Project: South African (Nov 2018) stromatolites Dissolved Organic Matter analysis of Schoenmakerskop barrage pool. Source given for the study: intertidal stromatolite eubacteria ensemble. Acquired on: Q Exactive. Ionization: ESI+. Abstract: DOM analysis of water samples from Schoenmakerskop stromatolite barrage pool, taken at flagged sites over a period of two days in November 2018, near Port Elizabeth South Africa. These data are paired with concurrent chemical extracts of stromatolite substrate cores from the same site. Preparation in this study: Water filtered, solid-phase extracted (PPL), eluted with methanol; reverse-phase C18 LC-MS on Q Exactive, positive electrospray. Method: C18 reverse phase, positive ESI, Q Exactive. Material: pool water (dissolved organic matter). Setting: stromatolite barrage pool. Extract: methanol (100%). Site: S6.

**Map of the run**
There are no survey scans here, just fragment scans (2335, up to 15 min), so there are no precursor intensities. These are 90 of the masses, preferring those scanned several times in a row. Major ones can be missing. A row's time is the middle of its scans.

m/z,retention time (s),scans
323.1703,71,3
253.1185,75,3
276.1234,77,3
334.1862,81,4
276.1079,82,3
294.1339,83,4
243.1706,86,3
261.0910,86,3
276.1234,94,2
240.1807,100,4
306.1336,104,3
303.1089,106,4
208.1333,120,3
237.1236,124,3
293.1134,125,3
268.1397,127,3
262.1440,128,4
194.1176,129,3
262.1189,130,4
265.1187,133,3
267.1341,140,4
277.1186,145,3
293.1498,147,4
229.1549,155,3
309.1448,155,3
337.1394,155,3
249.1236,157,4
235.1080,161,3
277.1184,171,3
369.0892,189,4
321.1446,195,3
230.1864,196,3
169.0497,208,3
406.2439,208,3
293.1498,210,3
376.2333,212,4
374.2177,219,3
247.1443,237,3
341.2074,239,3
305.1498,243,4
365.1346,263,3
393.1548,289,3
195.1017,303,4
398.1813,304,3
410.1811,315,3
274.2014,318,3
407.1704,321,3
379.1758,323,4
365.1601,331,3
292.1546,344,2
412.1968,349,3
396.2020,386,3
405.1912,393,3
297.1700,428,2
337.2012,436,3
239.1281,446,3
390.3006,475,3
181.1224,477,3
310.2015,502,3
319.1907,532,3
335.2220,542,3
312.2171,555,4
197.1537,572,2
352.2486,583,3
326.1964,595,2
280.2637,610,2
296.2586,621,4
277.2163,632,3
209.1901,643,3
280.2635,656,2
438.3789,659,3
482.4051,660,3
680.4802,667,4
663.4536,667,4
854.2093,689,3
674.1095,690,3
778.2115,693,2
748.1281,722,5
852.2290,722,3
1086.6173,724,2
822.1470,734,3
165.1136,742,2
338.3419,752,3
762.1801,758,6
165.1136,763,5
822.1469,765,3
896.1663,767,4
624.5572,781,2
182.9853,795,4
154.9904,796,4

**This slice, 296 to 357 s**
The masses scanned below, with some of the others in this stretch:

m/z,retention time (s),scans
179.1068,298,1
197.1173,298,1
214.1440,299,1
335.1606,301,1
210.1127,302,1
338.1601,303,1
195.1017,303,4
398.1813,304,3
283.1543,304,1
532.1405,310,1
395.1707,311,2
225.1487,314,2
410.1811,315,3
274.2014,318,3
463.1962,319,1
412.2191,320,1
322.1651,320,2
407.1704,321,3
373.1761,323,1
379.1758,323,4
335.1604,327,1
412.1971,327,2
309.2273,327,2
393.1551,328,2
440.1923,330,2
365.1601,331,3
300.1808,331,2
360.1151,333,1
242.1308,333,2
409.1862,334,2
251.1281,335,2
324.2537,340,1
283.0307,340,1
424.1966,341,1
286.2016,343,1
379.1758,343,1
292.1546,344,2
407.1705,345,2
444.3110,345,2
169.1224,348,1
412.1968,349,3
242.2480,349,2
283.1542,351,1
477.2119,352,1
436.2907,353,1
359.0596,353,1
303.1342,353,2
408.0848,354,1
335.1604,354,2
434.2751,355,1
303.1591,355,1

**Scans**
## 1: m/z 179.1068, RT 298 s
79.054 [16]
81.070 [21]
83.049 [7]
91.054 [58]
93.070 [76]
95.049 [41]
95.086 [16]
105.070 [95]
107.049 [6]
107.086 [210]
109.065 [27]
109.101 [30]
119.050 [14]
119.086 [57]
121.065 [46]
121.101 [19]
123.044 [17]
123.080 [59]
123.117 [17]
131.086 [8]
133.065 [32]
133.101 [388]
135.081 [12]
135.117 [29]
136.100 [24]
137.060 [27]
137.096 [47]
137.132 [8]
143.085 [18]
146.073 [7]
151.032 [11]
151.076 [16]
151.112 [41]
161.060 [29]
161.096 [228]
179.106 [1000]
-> Composition C11H15O2+; not identified further. May be an in-source fragment.
Peaks: 79.054 C6H7+; 81.070 C6H9+ loss of C5H6O2; 91.054 C7H7+ loss of C4H8O2; 93.070 C7H9+ loss of C4H6O2; 95.049 C6H7O+ loss of C5H8O; 95.086 C7H11+ loss of C4H4O2; 105.070 C8H9+ loss of C3H6O2; 107.086 C8H11+ loss of C3H4O2; 109.065 C7H9O+ loss of C4H6O; 109.101 C8H13+ loss of C3H2O2; 119.086 C9H11+ loss of C2H4O2; 121.065 C8H9O+ loss of C3H6O; 123.044 C7H7O2+ loss of C4H8; 123.117 C9H15+ loss of C2O2; 133.065 C9H9O+ loss of C2H6O; 135.117 C10H15+ loss of CO2; 137.060 C8H9O2+ loss of C3H6; 137.096 C9H13O+ loss of C2H2O; 143.085 C11H11+ loss of 2 H2O; 151.076 C9H11O2+ loss of C2H4; 151.112 C10H15O+ loss of CO; 161.096 C11H13O+ loss of H2O; 179.106 C11H15O2+ (precursor)

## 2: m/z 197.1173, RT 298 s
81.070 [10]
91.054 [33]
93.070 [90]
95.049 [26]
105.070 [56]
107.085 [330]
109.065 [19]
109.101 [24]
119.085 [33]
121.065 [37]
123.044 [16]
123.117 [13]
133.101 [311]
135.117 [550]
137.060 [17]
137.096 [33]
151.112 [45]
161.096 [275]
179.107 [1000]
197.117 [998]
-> Putatively Loliolide (C11H16O3, [M+H]+): CC1(C)CC(O)CC2(C)OC(=O)C=C12.
Peaks: 81.070 C6H9+; 91.054 C7H7+; 93.070 C7H9+; 95.049 C6H7O+; 105.070 C8H9+ loss of C3H8O3; 107.085 C8H11+ loss of C3H6O3; 109.065 C7H9O+ loss of C4H8O2; 109.101 C8H13+ loss of C3H4O3; 119.085 C9H11+ loss of C2H6O3; 121.065 C8H9O+ loss of C3H8O2; 123.044 C7H7O2+ loss of C4H10O; 123.117 C9H15+ loss of C2H2O3; 135.117 C10H15+ loss of CH2O3; 137.060 C8H9O2+ loss of C3H8O; 137.096 C9H13O+ loss of C2H4O2; 151.112 C10H15O+ loss of CH2O2; 161.096 C11H13O+ loss of 2 H2O; 179.107 C11H15O2+ loss of H2O; 197.117 C11H17O3+ (precursor)

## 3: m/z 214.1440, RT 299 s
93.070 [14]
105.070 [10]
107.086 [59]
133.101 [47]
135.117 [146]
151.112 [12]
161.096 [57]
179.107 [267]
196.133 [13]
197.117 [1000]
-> [M+NH4]+ of C11H16O3, probably Loliolide, CC1(C)CC(O)CC2(C)OC(=O)C=C12.
Peaks: 107.086 C8H11+; 135.117 C10H15+ loss of CH5NO3; 161.096 C11H13O+ loss of 2 H2O + NH3; 179.107 C11H15O2+ loss of H2O + NH3; 197.117 C11H17O3+ loss of NH3
Possible structures for C11H16O3 [M+NH4]+ (probability): Loliolide, CC1(C)CC(O)CC2(C)OC(=O)C=C12, p=77%; 8-hydroxy-5,5-dimethyl-4-oxatricyclo[5.2.1.02,6]decan-3-one, CC1(C)OC(=O)C2C3CC(O)C(C3)C21, p=7%; none of these, p=16%

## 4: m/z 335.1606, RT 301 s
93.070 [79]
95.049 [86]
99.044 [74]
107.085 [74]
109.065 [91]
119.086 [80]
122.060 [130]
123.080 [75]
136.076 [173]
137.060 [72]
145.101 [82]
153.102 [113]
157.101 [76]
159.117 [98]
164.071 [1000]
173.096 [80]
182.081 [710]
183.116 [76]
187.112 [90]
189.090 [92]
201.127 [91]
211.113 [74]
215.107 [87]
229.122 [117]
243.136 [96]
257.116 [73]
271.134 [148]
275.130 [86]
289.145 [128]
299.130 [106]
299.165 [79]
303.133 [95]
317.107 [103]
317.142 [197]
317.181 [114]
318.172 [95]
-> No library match. Candidate ion formulas, none certain: C17H23N2O5+, score 0.32. By mass alone: 159.117 C12H15+, 157.101 C12H13+, 153.102 C8H13N2O+, 145.101 C11H13+, 137.060 C8H9O2+, 136.076 C8H10NO+, 122.060 C7H8NO+, 119.086 C9H11+, 109.065 C7H9O+, 107.085 C8H11+, 99.044 C5H7O2+, 95.049 C6H7O+, 93.070 C7H9+.

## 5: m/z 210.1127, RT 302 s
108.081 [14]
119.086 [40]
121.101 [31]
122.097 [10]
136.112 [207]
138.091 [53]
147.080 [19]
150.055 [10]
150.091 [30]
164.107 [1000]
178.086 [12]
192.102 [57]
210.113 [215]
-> Likely formula C11H15NO3 ([M+H]+, ion C11H16NO3+).
Peaks: 136.112 C9H14N+ loss of C2H2O3; 138.091 C8H12NO+ loss of C3H4O2; 164.107 C10H14NO+ loss of CH2O2; 192.102 C11H14NO2+ loss of H2O; 210.113 C11H16NO3+ (precursor)

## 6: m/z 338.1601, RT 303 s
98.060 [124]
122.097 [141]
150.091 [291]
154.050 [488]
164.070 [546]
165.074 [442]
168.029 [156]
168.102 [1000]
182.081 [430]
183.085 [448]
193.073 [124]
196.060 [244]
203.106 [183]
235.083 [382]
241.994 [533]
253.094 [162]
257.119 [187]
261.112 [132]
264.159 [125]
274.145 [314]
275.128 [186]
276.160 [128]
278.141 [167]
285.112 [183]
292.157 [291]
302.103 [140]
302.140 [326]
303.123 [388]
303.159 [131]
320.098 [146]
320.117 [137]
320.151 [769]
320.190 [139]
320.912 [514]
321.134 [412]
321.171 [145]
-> Composition C17H24NO6+; not identified further.
Peaks: 98.060 C5H8NO+; 122.097 C8H12N+; 150.091 C9H12NO+; 154.050 C7H8NO3+; 164.070 C9H10NO2+; 168.029 C7H6NO4+; 168.102 C9H14NO2+; 182.081 C9H12NO3+; 193.073 C10H11NO3+•; 196.060 C9H10NO4+; 203.106 C13H15O2+; 235.083 C12H13NO4+•; 253.094 C12H15NO5+•; 261.112 C15H17O4+ loss of C2H7NO2; 264.159 C15H22NO3+ loss of C2H2O3; 275.128 C16H19O4+ loss of CH5NO2; 276.160 C16H22NO3+ loss of CH2O3; 285.112 C17H17O4+ loss of 2 H2O + NH3; 303.123 C17H19O5+ loss of H2O + NH3; 321.134 C17H21O6+ loss of NH3

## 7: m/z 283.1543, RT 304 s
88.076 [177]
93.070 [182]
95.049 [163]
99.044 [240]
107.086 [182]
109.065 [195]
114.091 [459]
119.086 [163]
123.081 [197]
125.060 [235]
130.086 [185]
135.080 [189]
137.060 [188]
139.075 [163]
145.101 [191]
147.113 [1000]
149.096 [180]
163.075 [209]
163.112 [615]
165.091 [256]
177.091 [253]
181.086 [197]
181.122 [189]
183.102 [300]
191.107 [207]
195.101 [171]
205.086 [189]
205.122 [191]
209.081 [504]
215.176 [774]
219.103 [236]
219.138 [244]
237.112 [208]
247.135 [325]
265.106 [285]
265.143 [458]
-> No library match. No confident formula. Neutral losses: H2O to 265.143, C2H6O to 237.112, CH2O2 + H2O to 219.138. By mass alone: 165.091 C10H13O2+, 163.112 C11H15O+, 149.096 C10H13O+, 147.113 C6H15N2O2+, 145.101 C11H13+, 137.060 C8H9O2+, 135.080 C9H11O+, 130.086 C6H12NO2+, 125.060 C7H9O2+, 119.086 C9H11+, 114.091 C6H12NO+, 109.065 C7H9O+, 107.086 C8H11+, 99.044 C5H7O2+, 95.049 C6H7O+, 93.070 C7H9+, 88.076 C4H10NO+.

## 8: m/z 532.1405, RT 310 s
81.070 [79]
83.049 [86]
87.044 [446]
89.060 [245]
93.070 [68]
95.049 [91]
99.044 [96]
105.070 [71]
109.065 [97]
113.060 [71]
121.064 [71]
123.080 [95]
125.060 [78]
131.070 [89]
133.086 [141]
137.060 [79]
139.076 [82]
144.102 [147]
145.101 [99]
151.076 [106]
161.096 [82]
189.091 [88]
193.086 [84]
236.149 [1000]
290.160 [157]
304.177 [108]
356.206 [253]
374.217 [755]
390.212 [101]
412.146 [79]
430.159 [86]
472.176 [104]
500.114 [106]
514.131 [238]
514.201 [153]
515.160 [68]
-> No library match. No confident formula. Neutral losses: CH4O to 500.114. By mass alone: 151.076 C9H11O2+, 145.101 C11H13+, 144.102 C7H14NO2+, 139.076 C8H11O2+, 137.060 C8H9O2+, 131.070 C6H11O3+, 125.060 C7H9O2+, 121.064 C8H9O+, 113.060 C6H9O2+, 109.065 C7H9O+, 105.070 C8H9+, 99.044 C5H7O2+, 95.049 C6H7O+, 93.070 C7H9+, 89.060 C4H9O2+, 87.044 C4H7O2+, 83.049 C5H7O+, 81.070 C6H9+.

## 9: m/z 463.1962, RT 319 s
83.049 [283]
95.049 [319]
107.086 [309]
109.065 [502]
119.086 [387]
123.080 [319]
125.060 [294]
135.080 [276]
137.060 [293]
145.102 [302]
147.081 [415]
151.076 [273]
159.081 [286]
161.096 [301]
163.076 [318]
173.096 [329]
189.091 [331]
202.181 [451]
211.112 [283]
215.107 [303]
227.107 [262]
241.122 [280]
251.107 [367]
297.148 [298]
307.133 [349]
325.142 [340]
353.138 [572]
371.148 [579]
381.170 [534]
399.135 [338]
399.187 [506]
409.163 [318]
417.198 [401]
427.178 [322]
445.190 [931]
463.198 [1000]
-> Composition C24H31O9+; not identified further.
Peaks: 83.049 C5H7O+; 95.049 C6H7O+; 107.086 C8H11+; 109.065 C7H9O+; 119.086 C9H11+; 125.060 C7H9O2+; 135.080 C9H11O+; 137.060 C8H9O2+; 145.102 C11H13+; 147.081 C10H11O+; 151.076 C9H11O2+; 159.081 C11H11O+; 161.096 C11H13O+; 163.076 C10H11O2+; 173.096 C12H13O+; 189.091 C12H13O2+; 211.112 C15H15O+; 215.107 C14H15O2+; 227.107 C15H15O2+; 241.122 C16H17O2+; 251.107 C17H15O2+; 297.148 C19H21O3+; 353.138 C21H21O5+; 371.148 C21H23O6+ loss of C3H8O3; 381.170 C23H25O5+; 409.163 C24H25O6+ loss of 3 H2O; 463.198 C24H31O9+ (precursor)

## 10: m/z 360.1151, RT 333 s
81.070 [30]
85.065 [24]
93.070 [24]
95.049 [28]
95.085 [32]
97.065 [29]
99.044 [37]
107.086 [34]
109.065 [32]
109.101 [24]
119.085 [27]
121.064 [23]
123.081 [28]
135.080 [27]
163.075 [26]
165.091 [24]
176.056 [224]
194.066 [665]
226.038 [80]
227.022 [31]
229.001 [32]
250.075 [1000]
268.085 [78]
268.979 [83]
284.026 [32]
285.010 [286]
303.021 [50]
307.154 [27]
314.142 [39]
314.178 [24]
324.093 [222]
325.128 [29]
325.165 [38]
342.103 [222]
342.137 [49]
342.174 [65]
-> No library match. Candidate ion formulas, none certain: C12H26NO7S2+, score 0.61. Top candidate: [M+H]+ of C12H25NO7S2. Under C12H26NO7S2+: fragment formulas: 342.103 C12H24NO6S2+, 324.093 C12H22NO5S2+, 268.085 C9H18NO6S+, 250.075 C9H16NO5S+, 226.038 C6H12NO6S+. Neutral losses: H2O to 342.103, 2 H2O to 324.093.

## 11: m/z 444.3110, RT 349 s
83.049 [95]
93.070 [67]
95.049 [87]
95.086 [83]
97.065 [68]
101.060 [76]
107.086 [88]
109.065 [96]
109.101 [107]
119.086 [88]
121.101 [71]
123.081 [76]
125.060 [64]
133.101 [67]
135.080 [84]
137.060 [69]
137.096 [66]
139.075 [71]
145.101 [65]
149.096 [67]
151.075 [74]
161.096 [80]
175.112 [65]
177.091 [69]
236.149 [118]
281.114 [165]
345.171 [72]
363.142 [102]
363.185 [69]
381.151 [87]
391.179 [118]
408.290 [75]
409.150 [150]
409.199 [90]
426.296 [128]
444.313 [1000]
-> Ion formula probably C27H42NO4+. A better scan would help confirm this.
Peaks: 83.049 C5H7O+; 93.070 C7H9+; 95.049 C6H7O+; 95.086 C7H11+; 97.065 C6H9O+; 101.060 C5H9O2+; 107.086 C8H11+; 109.065 C7H9O+; 109.101 C8H13+; 119.086 C9H11+; 125.060 C7H9O2+; 135.080 C9H11O+; 137.060 C8H9O2+; 137.096 C9H13O+; 139.075 C8H11O2+; 145.101 C11H13+; 149.096 C10H13O+; 151.075 C9H11O2+; 161.096 C11H13O+; 175.112 C12H15O+; 177.091 C11H13O2+; 408.290 C27H38NO2+ loss of 2 H2O; 444.313 C27H42NO4+ (precursor)

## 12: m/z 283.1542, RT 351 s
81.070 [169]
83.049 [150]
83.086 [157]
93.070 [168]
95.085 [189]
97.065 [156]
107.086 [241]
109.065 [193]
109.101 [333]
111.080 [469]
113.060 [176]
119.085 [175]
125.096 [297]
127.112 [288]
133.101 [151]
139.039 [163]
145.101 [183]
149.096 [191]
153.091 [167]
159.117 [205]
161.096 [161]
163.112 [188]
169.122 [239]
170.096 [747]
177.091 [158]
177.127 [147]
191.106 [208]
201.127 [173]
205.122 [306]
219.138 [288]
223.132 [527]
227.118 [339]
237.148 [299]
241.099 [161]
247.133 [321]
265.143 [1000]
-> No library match. No confident formula. Neutral losses: H2O to 265.143, 2 H2O to 247.133, CH2O2 to 237.148, C2H4O2 to 223.132. By mass alone: 170.096 C12H12N+, 169.122 C10H17O2+, 163.112 C11H15O+, 159.117 C12H15+, 149.096 C10H13O+, 145.101 C11H13+, 139.039 C7H7O3+, 127.112 C8H15O+, 125.096 C8H13O+, 119.085 C9H11+, 113.060 C6H9O2+, 111.080 C7H11O+, 109.101 C8H13+, 109.065 C7H9O+, 107.086 C8H11+, 97.065 C6H9O+, 95.085 C7H11+, 93.070 C7H9+, 83.086 C6H11+, 83.049 C5H7O+, 81.070 C6H9+.

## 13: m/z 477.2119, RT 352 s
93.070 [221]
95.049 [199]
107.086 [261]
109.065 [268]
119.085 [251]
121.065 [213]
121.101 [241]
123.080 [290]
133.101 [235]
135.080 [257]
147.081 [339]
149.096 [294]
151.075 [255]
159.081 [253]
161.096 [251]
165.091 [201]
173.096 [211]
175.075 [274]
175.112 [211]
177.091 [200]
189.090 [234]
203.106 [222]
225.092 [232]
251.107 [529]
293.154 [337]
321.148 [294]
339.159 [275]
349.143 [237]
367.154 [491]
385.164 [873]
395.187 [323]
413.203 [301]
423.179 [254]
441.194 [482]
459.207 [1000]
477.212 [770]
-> Likely formula C25H32O9 ([M+H]+, ion C25H33O9+).
Peaks: 93.070 C7H9+; 95.049 C6H7O+; 107.086 C8H11+; 109.065 C7H9O+; 119.085 C9H11+; 121.065 C8H9O+; 135.080 C9H11O+; 147.081 C10H11O+; 149.096 C10H13O+; 151.075 C9H11O2+; 159.081 C11H11O+; 161.096 C11H13O+; 165.091 C10H13O2+; 173.096 C12H13O+; 175.075 C11H11O2+; 175.112 C12H15O+; 177.091 C11H13O2+; 203.106 C13H15O2+; 225.092 C15H13O2+; 251.107 C17H15O2+; 293.154 C20H21O2+; 339.159 C21H23O4+; 349.143 C22H21O4+; 367.154 C22H23O5+; 385.164 C22H25O6+ loss of C3H8O3; 423.179 C25H27O6+ loss of 3 H2O; 477.212 C25H33O9+ (precursor)

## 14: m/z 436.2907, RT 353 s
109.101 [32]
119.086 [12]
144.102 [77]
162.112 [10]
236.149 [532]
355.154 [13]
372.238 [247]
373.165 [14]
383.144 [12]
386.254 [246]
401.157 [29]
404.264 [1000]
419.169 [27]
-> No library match. Candidate ion formulas, none certain: C21H42NO8+, score 0.89. Under C21H42NO8+: peaks explained: 404.264 C20H38NO7+, 386.254 C20H36NO6+, 372.238 C19H34NO6+, 236.149 C10H22NO5+. Neutral losses: CH4O to 404.264.

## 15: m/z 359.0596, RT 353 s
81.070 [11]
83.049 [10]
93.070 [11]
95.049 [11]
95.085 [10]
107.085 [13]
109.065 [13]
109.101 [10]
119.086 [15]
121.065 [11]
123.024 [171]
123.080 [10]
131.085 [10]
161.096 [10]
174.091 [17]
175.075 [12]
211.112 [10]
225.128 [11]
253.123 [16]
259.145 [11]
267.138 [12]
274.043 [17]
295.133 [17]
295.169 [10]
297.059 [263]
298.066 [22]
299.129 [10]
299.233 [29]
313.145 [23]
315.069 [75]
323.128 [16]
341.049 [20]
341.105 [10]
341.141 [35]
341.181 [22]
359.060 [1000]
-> Likely formula C18H12ClFN2O3 ([M+H]+, ion C18H13ClFN2O3+).
Peaks: 81.070 C6H9+; 93.070 C7H9+; 95.049 C6H7O+; 121.065 C8H9O+; 123.024 C7H4FO+; 175.075 C11H11O2+; 274.043 C15H10ClFNO+ loss of C3H3NO2; 297.059 C17H11ClFN2+ loss of CH2O3; 315.069 C17H13ClFN2O+ loss of CO2; 341.049 C18H11ClFN2O2+ loss of H2O; 359.060 C18H13ClFN2O3+ (precursor)
Possible structures for C18H12ClFN2O3 [M+H]+ (probability): Cc1ncc(C(=O)O)n1-c1ccc(Cl)cc1C(=O)c1ccccc1F, p=10%; none of these, p=90%

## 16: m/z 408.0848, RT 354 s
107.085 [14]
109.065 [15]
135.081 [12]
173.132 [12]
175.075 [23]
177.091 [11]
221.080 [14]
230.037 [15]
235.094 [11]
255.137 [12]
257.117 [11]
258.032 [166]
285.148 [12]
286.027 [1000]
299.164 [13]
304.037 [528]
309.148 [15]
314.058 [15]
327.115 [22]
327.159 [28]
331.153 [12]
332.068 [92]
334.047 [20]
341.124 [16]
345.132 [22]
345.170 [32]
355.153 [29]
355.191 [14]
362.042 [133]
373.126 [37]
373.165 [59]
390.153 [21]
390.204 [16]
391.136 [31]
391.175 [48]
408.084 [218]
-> [M+H]+ of C19H18ClNO7; a weak lead is CCOC(=O)c1c(COCC(=O)O)nc(C)c(C(=O)O)c1-c1ccccc1Cl or something close to it. Class: Benzene and substituted derivatives.
Peaks: 258.032 C14H9ClNO2+; 286.027 C15H9ClNO3+; 304.037 C15H11ClNO4+; 332.068 C17H15ClNO4+ loss of C2H4O3; 362.042 C17H13ClNO6+ loss of C2H6O; 408.084 C19H19ClNO7+ (precursor)
Possible structures for C19H18ClNO7 [M+H]+ (probability): CCOC(=O)c1c(COCC(=O)O)nc(C)c(C(=O)O)c1-c1ccccc1Cl, p=41%; none of these, p=59%

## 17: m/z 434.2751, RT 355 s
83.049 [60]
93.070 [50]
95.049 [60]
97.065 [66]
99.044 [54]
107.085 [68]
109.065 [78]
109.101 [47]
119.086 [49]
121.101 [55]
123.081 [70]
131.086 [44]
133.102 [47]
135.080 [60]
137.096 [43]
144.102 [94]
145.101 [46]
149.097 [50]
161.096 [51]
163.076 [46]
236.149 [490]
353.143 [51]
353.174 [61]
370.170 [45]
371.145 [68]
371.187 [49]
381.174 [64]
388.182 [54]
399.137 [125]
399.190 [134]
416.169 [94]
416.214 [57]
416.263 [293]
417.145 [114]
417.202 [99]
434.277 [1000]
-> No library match. Candidate ion formulas, none certain: C21H40NO8+, score 0.84. Top candidate: [M+H]+ of C21H39NO8. Under C21H40NO8+: fragment formulas: 416.263 C21H38NO7+, 236.149 C10H22NO5+, 163.076 C10H11O2+, 161.096 C11H13O+, 149.097 C10H13O+, 145.101 C11H13+, 144.102 C7H14NO2+, 137.096 C9H13O+, 135.080 C9H11O+, 131.086 C10H11+, 119.086 C9H11+, 109.101 C8H13+, 109.065 C7H9O+, 107.085 C8H11+, 99.044 C5H7O2+, 97.065 C6H9O+, 95.049 C6H7O+, 93.070 C7H9+, 83.049 C5H7O+.

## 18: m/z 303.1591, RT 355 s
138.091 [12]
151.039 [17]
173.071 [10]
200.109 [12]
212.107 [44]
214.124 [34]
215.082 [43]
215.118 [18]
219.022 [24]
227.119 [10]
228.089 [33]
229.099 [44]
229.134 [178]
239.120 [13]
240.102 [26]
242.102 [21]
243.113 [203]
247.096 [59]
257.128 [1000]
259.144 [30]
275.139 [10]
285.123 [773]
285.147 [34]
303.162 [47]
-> Likely metal adduct ion.

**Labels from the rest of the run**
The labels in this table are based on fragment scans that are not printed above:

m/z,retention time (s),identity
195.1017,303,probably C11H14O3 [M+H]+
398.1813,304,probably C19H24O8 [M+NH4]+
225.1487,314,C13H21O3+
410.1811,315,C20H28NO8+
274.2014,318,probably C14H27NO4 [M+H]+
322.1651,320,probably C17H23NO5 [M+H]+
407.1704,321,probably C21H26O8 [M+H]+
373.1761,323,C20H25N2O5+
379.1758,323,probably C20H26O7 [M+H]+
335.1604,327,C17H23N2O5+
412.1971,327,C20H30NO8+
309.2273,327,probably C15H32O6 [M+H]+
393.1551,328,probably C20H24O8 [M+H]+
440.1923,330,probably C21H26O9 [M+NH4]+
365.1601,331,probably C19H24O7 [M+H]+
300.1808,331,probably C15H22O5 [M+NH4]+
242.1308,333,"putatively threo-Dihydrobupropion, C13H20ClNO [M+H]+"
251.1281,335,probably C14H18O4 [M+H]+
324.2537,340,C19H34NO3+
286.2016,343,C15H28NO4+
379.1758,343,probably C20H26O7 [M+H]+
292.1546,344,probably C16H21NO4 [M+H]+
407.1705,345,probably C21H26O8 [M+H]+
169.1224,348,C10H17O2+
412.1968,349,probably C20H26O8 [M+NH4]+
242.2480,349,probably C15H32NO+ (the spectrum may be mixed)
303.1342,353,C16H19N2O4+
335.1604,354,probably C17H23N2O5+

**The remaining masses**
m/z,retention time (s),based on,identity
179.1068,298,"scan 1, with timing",probably [M+H-H2O]+ of the molecule that gives 214.1440 (likely Loliolide)
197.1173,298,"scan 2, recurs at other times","putatively Loliolide, C11H16O3 [M+H]+ (perhaps background, or a peak's tail)"
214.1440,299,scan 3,"likely Loliolide, C11H16O3 [M+NH4]+"
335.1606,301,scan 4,no label
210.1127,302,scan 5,probably C11H15NO3 [M+H]+
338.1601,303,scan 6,C17H24NO6+
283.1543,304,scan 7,no label
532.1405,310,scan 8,no label
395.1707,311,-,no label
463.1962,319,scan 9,C24H31O9+
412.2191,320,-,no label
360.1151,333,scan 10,no label
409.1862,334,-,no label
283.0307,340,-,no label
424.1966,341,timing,probably [M+NH4]+ of the molecule that gives 407.1705 (C21H26O8)
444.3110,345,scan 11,tentatively C27H42NO4+
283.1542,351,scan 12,no label
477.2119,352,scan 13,probably C25H32O9 [M+H]+
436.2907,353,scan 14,no label
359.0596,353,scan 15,probably C18H12ClFN2O3 [M+H]+
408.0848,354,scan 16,"tentatively CCOC(=O)c1c(COCC(=O)O)nc(C)c(C(=O)O)c1-c1ccccc1Cl or an isomer, C19H18ClNO7 [M+H]+"
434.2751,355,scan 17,no label
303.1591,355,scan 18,probably a metal adduct ion

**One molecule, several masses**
- At 299 s, 2 masses probably come from one molecule, likely Loliolide (C11H16O3): 214.1440 [M+NH4]+ and 179.1068 [M+H-H2O]+.
- At 345 s, 2 masses probably come from one molecule, C21H26O8: 407.1705 [M+H]+ and 424.1966 [M+NH4]+.